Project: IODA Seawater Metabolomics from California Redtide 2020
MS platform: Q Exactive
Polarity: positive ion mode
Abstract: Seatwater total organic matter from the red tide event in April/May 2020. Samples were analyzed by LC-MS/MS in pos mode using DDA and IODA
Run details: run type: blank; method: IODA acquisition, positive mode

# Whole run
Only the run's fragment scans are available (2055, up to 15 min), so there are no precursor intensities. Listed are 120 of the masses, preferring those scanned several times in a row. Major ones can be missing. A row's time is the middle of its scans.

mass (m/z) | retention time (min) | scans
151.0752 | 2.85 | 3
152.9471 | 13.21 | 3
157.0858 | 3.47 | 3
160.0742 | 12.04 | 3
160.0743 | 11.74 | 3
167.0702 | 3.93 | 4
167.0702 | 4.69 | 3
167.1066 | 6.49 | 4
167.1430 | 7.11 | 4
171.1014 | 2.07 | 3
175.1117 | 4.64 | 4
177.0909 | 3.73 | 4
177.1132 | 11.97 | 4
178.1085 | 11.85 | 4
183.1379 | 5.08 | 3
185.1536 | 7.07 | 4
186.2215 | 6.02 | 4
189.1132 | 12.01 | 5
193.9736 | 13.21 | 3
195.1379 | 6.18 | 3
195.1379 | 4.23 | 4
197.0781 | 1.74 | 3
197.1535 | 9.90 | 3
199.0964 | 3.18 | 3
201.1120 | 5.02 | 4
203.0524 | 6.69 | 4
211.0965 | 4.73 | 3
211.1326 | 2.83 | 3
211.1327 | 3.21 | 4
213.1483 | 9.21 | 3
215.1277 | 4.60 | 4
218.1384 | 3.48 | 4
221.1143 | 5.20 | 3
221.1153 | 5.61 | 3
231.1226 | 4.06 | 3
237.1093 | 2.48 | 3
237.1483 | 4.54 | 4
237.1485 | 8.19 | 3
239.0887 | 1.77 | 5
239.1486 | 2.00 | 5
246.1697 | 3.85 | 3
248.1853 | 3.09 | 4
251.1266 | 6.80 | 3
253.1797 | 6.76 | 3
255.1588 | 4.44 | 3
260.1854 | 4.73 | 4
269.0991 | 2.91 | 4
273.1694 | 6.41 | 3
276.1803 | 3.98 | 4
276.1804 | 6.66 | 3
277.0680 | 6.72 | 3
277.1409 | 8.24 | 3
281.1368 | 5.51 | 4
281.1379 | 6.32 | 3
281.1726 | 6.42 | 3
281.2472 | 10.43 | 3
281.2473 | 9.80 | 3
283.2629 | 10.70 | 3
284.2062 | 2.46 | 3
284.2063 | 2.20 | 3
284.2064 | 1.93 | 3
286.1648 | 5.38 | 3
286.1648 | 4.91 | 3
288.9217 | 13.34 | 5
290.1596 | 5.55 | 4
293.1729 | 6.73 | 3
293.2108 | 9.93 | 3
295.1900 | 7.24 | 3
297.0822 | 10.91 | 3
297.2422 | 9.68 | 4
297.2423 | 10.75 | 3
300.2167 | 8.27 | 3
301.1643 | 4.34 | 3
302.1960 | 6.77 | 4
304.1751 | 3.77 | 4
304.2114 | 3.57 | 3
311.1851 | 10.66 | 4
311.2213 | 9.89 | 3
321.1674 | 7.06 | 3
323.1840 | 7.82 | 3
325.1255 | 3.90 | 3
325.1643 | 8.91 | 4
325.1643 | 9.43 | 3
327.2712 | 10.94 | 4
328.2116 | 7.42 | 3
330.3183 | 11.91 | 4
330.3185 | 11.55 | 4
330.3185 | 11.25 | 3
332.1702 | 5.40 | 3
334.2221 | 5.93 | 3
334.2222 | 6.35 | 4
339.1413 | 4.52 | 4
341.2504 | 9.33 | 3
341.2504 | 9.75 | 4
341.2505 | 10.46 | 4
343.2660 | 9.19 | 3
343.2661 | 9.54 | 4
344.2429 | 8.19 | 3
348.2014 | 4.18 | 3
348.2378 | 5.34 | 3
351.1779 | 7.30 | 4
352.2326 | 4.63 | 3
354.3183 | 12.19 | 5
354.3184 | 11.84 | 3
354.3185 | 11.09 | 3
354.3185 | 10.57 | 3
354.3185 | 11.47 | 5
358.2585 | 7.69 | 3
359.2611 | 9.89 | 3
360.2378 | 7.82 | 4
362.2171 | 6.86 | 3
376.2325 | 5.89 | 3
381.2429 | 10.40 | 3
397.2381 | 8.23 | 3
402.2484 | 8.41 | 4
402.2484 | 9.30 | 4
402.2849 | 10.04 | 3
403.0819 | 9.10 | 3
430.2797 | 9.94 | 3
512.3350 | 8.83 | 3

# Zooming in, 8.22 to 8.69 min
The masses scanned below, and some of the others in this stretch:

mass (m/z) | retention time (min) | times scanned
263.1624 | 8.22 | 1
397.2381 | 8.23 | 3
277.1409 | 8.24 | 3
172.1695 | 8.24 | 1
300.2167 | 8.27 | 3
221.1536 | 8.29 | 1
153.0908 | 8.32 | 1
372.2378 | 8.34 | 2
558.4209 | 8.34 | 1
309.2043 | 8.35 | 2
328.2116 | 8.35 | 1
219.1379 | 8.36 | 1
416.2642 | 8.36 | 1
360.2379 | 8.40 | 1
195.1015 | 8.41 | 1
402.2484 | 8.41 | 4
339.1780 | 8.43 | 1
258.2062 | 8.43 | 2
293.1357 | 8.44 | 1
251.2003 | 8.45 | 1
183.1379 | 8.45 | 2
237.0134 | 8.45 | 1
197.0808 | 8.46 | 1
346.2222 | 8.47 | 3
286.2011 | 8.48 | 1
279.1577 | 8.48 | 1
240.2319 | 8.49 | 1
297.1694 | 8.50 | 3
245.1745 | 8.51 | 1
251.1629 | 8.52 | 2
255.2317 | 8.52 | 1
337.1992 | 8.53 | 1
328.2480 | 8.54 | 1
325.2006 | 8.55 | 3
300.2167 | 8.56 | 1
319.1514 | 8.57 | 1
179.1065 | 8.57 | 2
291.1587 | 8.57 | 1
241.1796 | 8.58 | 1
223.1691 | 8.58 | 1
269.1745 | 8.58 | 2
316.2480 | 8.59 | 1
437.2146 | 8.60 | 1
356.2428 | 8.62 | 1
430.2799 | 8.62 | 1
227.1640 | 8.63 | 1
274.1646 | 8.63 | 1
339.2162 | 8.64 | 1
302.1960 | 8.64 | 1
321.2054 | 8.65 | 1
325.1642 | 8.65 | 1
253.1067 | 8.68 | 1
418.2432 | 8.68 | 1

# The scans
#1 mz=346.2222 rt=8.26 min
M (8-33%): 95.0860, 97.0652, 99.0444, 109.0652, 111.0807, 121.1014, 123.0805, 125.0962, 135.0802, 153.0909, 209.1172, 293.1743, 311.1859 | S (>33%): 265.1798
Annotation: Ion formula probably C17H32NO6+. Estimated probability 0.89.
Peaks:
95.0860 C7H11+
97.0652 C6H9O+
99.0444 C5H7O2+
109.0652 C7H9O+
111.0807 C7H11O+
125.0962 C8H13O+
153.0909 C9H13O2+
265.1798 C16H25O3+
311.1859 C17H27O5+

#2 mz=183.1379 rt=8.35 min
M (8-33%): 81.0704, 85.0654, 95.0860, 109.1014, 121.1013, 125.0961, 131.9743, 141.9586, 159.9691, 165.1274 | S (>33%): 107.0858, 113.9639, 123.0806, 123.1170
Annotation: Ion formula C11H19O2+; adduct and structure open. Estimated probability 1.00.
Peaks:
81.0704 C6H9+
85.0654 C5H9O+
95.0860 C7H11+
107.0858 C8H11+
109.1014 C8H13+
123.1170 C9H15+
125.0961 C8H13O+
165.1274 C11H17O+

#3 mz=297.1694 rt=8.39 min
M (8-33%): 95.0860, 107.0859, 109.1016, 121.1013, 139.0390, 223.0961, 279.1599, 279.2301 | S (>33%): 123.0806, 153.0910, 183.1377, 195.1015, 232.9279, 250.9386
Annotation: Ion formula C16H25O5+; adduct and structure open. Estimated probability 0.98.
Peaks:
95.0860 C7H11+
107.0859 C8H11+
109.1016 C8H13+
139.0390 C7H7O3+
153.0910 C9H13O2+
183.1377 C11H19O2+
195.1015 C11H15O3+
279.1599 C16H23O4+

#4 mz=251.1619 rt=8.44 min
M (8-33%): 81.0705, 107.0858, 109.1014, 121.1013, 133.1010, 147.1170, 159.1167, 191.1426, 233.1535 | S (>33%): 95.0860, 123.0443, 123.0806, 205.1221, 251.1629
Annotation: Neutral losses: C2H4O2 to 191.1426. By mass alone: 109.1014 C8H13+, 95.0860 C7H11+, 81.0705 C6H9+. Ranked ion formulas (unconfirmed): C13H24NaO3+, score 0.08.

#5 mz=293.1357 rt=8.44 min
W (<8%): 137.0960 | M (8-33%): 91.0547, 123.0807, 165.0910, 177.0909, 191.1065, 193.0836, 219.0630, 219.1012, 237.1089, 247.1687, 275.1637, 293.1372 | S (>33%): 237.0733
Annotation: Ion formula C14H22NaO5+; adduct and structure open. This ion alone may not settle the call. Estimated probability 0.91.
Peaks:
91.0547 C7H7+
165.0910 C10H13O2+
177.0909 C11H13O2+
191.1065 C12H15O2+
193.0836 C9H14NaO3+
219.0630 C10H12NaO4+
237.0733 C10H14NaO5+
293.1372 precursor

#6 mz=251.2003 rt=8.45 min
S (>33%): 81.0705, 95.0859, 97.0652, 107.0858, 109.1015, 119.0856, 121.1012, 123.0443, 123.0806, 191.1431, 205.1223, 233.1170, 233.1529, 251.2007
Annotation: Ion C16H27O2+, likely [M+H]+ of C16H26O2; structure open. Estimated probability 0.71.
Peaks:
81.0705 C6H9+
95.0859 C7H11+
97.0652 C6H9O+
107.0858 C8H11+
109.1015 C8H13+
119.0856 C9H11+
123.0443 C7H7O2+
191.1431 C13H19O+
251.2007 precursor

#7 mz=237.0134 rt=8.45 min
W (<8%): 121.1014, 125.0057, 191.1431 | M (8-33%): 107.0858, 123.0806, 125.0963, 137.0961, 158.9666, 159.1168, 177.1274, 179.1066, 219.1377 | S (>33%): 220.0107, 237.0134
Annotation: Ion formula probably C12H10ClOS+.

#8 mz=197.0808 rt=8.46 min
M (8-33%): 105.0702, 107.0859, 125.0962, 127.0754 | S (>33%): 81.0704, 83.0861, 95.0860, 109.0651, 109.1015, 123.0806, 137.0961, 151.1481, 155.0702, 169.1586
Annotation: Ion formula C10H13O4+; adduct and structure open. Estimated probability 1.00.
Peaks:
81.0704 C6H9+
83.0861 C6H11+
95.0860 C7H11+
105.0702 C8H9+
107.0859 C8H11+
109.0651 C7H9O+
109.1015 C8H13+
125.0962 C8H13O+
127.0754 C7H11O2+
155.0702 C8H11O3+

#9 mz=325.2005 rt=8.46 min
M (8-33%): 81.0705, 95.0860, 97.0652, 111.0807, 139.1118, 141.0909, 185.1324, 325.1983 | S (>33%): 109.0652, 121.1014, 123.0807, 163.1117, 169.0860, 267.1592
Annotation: Ion formula C18H29O5+; adduct and structure open. Estimated probability 0.99.
Peaks:
81.0705 C6H9+
95.0860 C7H11+
97.0652 C6H9O+
109.0652 C7H9O+
111.0807 C7H11O+
139.1118 C9H15O+
141.0909 C8H13O2+
163.1117 C11H15O+
169.0860 C9H13O3+
267.1592 C15H23O4+
325.1983 precursor

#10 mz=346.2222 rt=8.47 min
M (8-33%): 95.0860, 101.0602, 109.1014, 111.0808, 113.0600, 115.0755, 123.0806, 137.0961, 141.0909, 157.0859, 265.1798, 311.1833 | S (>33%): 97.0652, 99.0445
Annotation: Ion C17H32NO6+, likely [M+NH4]+ of C17H28O6; structure open. Estimated probability 0.86.
Peaks:
95.0860 C7H11+
97.0652 C6H9O+
99.0445 C5H7O2+
101.0602 C5H9O2+
109.1014 C8H13+
111.0808 C7H11O+
113.0600 C6H9O2+
115.0755 C6H11O2+
141.0909 C8H13O2+
157.0859 C8H13O3+
265.1798 C16H25O3+

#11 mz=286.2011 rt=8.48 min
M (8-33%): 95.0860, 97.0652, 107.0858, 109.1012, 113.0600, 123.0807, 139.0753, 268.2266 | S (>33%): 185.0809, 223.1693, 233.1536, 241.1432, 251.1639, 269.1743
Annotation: Ion C15H28NO4+, likely [M+NH4]+ of C15H24O4; structure open. Estimated probability 0.97.
Peaks:
95.0860 C7H11+
97.0652 C6H9O+
107.0858 C8H11+
109.1012 C8H13+
113.0600 C6H9O2+
139.0753 C8H11O2+
185.0809 C9H13O4+
223.1693 C14H23O2+
233.1536 C15H21O2+
241.1432 C13H21O4+

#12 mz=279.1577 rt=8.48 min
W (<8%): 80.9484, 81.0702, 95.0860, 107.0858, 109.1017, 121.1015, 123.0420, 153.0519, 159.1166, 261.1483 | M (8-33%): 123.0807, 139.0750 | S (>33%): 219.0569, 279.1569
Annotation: Ion formula probably C14H24NaO4+. Estimated probability 0.55.
Peaks:
81.0702 C6H9+
95.0860 C7H11+
107.0858 C8H11+
109.1017 C8H13+
123.0420 C5H8NaO2+
139.0750 C8H11O2+
153.0519 C6H10NaO3+
159.1166 C12H15+
279.1569 precursor

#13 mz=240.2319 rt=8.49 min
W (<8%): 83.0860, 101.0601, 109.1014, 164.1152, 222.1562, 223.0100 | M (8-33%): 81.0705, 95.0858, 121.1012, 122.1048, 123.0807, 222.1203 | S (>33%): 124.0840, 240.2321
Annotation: Ion formula probably C15H30NO+.

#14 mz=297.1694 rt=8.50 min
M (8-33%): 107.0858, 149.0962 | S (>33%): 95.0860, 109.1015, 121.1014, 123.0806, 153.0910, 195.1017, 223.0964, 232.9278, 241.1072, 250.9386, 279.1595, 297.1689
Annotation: Ion formula C16H25O5+; adduct and structure open. Estimated probability 0.98.
Peaks:
95.0860 C7H11+
107.0858 C8H11+
109.1015 C8H13+
149.0962 C10H13O+
153.0910 C9H13O2+
195.1017 C11H15O3+
223.0964 C12H15O4+
241.1072 C12H17O5+
279.1595 C16H23O4+
297.1689 precursor

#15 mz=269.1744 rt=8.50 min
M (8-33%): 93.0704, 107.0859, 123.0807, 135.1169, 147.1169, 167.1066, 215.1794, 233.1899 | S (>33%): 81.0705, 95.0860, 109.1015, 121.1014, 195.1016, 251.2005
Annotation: Ion formula C15H25O4+; adduct and structure open. Estimated probability 0.98.
Peaks:
81.0705 C6H9+
93.0704 C7H9+
95.0860 C7H11+
107.0859 C8H11+
109.1015 C8H13+
135.1169 C10H15+
147.1169 C11H15+
167.1066 C10H15O2+
195.1016 C11H15O3+

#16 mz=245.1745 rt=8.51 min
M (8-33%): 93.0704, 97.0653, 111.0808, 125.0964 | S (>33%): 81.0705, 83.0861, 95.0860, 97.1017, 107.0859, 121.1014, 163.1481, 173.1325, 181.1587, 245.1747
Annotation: C13H24O4, [M+H]+: Brassylic acid or an isomer (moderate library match). O=C(O)CCCCCCCCCCCC(=O)O Chain isomers are possible. Class: Lipids and lipid-like molecules > Fatty Acyls.
Peaks:
81.0705 C6H9+
83.0861 C6H11+
93.0704 C7H9+
95.0860 C7H11+
97.0653 C6H9O+
97.1017 C7H13+
107.0859 C8H11+
111.0808 C7H11O+
125.0964 C8H13O+
163.1481 C12H19+
173.1325 C13H17+
181.1587 C12H21O+
245.1747 precursor

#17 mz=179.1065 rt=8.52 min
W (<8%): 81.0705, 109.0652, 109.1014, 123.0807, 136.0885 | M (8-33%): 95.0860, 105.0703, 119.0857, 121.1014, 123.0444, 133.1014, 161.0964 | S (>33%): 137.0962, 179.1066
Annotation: Ion formula C11H15O2+; adduct and structure open. Estimated probability 1.00. Likely class: Organooxygen compounds.
Peaks:
81.0705 C6H9+
95.0860 C7H11+
105.0703 C8H9+
109.0652 C7H9O+
109.1014 C8H13+
119.0857 C9H11+
123.0444 C7H7O2+
136.0885 C9H12O+•
161.0964 C11H13O+
179.1066 precursor

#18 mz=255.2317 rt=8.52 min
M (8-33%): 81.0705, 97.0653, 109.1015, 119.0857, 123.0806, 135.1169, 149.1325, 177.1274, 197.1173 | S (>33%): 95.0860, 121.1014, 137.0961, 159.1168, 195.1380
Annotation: By mass alone: 109.1015 C8H13+, 97.0653 C6H9O+, 95.0860 C7H11+, 81.0705 C6H9+.

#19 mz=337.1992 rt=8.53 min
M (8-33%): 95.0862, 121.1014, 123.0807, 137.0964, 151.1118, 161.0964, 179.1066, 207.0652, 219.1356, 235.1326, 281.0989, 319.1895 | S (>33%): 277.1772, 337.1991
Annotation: Neutral losses: H2O to 319.1895. By mass alone: 95.0862 C7H11+.

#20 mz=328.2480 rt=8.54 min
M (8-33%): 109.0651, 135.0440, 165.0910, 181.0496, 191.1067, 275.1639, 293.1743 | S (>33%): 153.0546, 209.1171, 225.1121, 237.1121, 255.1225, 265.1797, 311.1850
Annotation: Ion formula probably C18H34NO4+. Much of the strong signal is not assigned to this ion.

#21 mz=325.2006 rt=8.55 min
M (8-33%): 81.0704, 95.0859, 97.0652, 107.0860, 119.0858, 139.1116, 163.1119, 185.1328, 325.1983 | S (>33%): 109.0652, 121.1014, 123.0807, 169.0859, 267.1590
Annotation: Ion formula C18H29O5+; adduct and structure open. Estimated probability 0.99.
Peaks:
81.0704 C6H9+
95.0859 C7H11+
97.0652 C6H9O+
107.0860 C8H11+
109.0652 C7H9O+
119.0858 C9H11+
139.1116 C9H15O+
163.1119 C11H15O+
169.0859 C9H13O3+
267.1590 C15H23O4+
325.1983 precursor

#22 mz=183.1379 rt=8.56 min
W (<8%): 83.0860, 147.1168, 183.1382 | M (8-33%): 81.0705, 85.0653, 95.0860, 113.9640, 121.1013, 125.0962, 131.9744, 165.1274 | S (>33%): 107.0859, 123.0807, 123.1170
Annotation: Ion formula C11H19O2+; adduct and structure open. Estimated probability 1.00.
Peaks:
81.0705 C6H9+
83.0860 C6H11+
85.0653 C5H9O+
95.0860 C7H11+
107.0859 C8H11+
123.1170 C9H15+
125.0962 C8H13O+
147.1168 C11H15+
165.1274 C11H17O+
183.1382 precursor

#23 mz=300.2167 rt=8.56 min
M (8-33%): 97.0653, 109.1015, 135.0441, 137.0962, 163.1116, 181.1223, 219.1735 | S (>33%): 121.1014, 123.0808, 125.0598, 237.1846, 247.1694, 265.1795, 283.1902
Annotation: Ion C16H30NO4+, likely [M+NH4]+ of C16H26O4; structure open. Estimated probability 0.99.
Peaks:
97.0653 C6H9O+
109.1015 C8H13+
125.0598 C7H9O2+
135.0441 C8H7O2+
163.1116 C11H15O+
181.1223 C11H17O2+
247.1694 C16H23O2+
283.1902 C16H27O4+

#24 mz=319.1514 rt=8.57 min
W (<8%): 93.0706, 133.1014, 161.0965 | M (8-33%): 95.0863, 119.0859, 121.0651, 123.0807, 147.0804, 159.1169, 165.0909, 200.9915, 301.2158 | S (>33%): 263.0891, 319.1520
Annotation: Ion C16H24NaO5+, likely [M+Na]+ of C16H24O5; structure open. Estimated probability 0.89.
Peaks:
93.0706 C7H9+
95.0863 C7H11+
119.0859 C9H11+
121.0651 C8H9O+
147.0804 C10H11O+
159.1169 C12H15+
161.0965 C11H13O+
165.0909 C10H13O2+
263.0891 C12H16NaO5+
319.1520 precursor

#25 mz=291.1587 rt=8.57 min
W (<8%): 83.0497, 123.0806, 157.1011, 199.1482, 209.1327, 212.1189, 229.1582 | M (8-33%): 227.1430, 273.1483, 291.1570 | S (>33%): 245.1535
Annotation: Ion C17H23O4+, likely [M+H]+ of C17H22O4; structure open. Estimated probability 0.80.
Peaks:
227.1430 C16H19O+
245.1535 C16H21O2+
273.1483 C17H21O3+
291.1570 precursor

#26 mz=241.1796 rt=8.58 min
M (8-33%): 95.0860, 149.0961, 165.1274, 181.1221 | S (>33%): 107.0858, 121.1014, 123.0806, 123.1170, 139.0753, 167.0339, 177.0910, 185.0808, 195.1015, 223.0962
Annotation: Ion C14H25O3+, likely [M+H]+ of C14H24O3; structure open. Estimated probability 0.78.
Peaks:
95.0860 C7H11+
107.0858 C8H11+
123.1170 C9H15+
139.0753 C8H11O2+
165.1274 C11H17O+
181.1221 C11H17O2+

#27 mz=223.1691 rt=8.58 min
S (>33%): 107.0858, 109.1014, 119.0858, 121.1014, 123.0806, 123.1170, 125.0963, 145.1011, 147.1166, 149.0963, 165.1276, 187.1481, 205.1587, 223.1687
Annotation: Appears at about the same time as scan 26, and the two masses fit one molecule, C14H24O3, as [M+H]+ there and [M+H-H2O]+ here. That would make the ion C14H23O2+.
Peaks:
107.0858 C8H11+
109.1014 C8H13+
119.0858 C9H11+
123.1170 C9H15+
125.0963 C8H13O+
145.1011 C11H13+
147.1166 C11H15+
149.0963 C10H13O+
165.1276 C11H17O+
187.1481 C14H19+
205.1587 C14H21O+
223.1687 precursor

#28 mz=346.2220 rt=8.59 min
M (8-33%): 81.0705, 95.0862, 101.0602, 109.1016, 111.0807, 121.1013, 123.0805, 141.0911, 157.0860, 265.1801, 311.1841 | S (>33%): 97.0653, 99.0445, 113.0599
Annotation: Ion C17H32NO6+, likely [M+NH4]+ of C17H28O6; structure open. Estimated probability 0.87.
Peaks:
81.0705 C6H9+
95.0862 C7H11+
97.0653 C6H9O+
99.0445 C5H7O2+
101.0602 C5H9O2+
109.1016 C8H13+
111.0807 C7H11O+
113.0599 C6H9O2+
141.0911 C8H13O2+
157.0860 C8H13O3+
265.1801 C16H25O3+

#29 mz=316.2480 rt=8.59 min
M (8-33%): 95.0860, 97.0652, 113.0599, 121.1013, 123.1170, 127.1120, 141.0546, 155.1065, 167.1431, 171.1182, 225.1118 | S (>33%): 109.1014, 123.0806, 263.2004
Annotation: Ion C17H34NO4+, likely [M+NH4]+ of C17H30O4; structure open. Estimated probability 0.98.
Peaks:
95.0860 C7H11+
97.0652 C6H9O+
109.1014 C8H13+
113.0599 C6H9O2+
123.1170 C9H15+
127.1120 C8H15O+
141.0546 C7H9O3+
155.1065 C9H15O2+
167.1431 C11H19O+
171.1182 C13H15+
263.2004 C17H27O2+

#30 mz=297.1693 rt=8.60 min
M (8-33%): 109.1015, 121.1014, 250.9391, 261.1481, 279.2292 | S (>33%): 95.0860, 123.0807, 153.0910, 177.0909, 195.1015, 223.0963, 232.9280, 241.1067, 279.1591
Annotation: Ion formula C16H25O5+; adduct and structure open. Estimated probability 0.99.
Peaks:
95.0860 C7H11+
109.1015 C8H13+
153.0910 C9H13O2+
177.0909 C11H13O2+
195.1015 C11H15O3+
223.0963 C12H15O4+
279.1591 C16H23O4+

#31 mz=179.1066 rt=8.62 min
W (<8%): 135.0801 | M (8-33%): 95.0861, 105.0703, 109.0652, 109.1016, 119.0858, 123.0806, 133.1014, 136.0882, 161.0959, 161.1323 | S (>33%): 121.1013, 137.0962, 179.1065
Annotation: Ion formula C11H15O2+; adduct and structure open. Estimated probability 1.00. Likely class: Organooxygen compounds.
Peaks:
95.0861 C7H11+
105.0703 C8H9+
109.0652 C7H9O+
109.1016 C8H13+
119.0858 C9H11+
136.0882 C9H12O+•
161.0959 C11H13O+
179.1065 precursor

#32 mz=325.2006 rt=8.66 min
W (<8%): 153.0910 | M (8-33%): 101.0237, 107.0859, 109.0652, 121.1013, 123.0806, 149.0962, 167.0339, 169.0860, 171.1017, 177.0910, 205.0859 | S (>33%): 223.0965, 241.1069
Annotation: Ion formula probably C18H29O5+. A better scan would help confirm this. Estimated probability 0.89.
Peaks:
101.0237 C4H5O3+
107.0859 C8H11+
109.0652 C7H9O+
149.0962 C10H13O+
153.0910 C9H13O2+
167.0339 C8H7O4+
169.0860 C9H13O3+
171.1017 C9H15O3+
177.0910 C11H13O2+
223.0965 C12H15O4+
241.1069 C12H17O5+

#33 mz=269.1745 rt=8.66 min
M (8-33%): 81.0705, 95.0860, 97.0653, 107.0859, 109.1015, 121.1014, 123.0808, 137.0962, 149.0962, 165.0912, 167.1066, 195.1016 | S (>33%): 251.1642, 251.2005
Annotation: Ion formula C15H25O4+; adduct and structure open. Estimated probability 0.99.
Peaks:
81.0705 C6H9+
95.0860 C7H11+
97.0653 C6H9O+
107.0859 C8H11+
109.1015 C8H13+
149.0962 C10H13O+
165.0912 C10H13O2+
167.1066 C10H15O2+
195.1016 C11H15O3+
251.1642 C15H23O3+

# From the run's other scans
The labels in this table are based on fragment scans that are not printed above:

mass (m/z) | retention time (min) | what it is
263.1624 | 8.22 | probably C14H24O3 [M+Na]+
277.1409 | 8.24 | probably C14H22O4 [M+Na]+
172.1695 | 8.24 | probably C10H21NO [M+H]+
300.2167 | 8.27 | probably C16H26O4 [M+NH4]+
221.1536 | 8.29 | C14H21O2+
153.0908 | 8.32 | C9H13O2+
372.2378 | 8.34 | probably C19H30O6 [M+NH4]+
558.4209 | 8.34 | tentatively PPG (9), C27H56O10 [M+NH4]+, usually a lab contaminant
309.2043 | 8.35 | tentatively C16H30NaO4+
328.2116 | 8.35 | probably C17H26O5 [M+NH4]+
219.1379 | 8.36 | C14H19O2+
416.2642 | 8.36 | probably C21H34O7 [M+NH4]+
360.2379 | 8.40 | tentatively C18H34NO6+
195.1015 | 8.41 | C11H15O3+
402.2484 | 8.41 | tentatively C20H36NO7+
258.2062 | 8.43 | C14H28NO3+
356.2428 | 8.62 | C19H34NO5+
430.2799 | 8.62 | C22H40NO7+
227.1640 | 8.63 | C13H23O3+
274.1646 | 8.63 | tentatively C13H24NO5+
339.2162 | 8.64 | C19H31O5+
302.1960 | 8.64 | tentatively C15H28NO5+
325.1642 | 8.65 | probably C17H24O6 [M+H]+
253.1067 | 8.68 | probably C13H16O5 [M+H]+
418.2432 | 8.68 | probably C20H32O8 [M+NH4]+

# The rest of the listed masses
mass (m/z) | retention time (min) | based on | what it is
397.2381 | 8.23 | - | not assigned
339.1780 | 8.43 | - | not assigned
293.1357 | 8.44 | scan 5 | probably C14H22NaO5+
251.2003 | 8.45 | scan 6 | probably C16H26O2 [M+H]+
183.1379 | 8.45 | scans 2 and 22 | C11H19O2+
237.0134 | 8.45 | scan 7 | tentatively C12H10ClOS+
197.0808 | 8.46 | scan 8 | C10H13O4+
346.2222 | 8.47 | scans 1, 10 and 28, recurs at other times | probably C17H28O6 [M+NH4]+ (perhaps background, or a peak's tail)
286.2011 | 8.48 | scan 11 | probably C15H24O4 [M+NH4]+
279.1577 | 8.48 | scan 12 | tentatively C14H24NaO4+
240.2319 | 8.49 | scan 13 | tentatively C15H30NO+
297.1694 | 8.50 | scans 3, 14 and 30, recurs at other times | C16H25O5+ (perhaps background, or a peak's tail)
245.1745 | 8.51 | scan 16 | tentatively Brassylic acid or an isomer, C13H24O4 [M+H]+, usually a lab contaminant
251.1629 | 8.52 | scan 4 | not assigned
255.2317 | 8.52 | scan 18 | not assigned
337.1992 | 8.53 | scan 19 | not assigned
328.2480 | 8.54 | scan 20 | tentatively C18H34NO4+ (the spectrum may be mixed)
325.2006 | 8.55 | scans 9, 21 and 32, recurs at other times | C18H29O5+ (perhaps background, or a peak's tail)
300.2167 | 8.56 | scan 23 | probably C16H26O4 [M+NH4]+
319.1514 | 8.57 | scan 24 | probably C16H24O5 [M+Na]+
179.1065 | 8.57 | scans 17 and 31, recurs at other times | C11H15O2+ (perhaps background, or a peak's tail)
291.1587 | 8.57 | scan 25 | probably C17H22O4 [M+H]+
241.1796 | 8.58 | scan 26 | probably C14H24O3 [M+H]+
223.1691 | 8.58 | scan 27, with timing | probably [M+H-H2O]+ of the molecule that gives 241.1796 (C14H24O3)
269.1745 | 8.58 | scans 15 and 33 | C15H25O4+
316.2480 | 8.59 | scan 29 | probably C17H30O4 [M+NH4]+
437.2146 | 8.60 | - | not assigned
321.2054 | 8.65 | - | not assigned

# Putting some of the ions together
- At 8.58 min, 2 masses probably come from one molecule, C14H24O3: 241.1796 [M+H]+ and 223.1691 [M+H-H2O]+.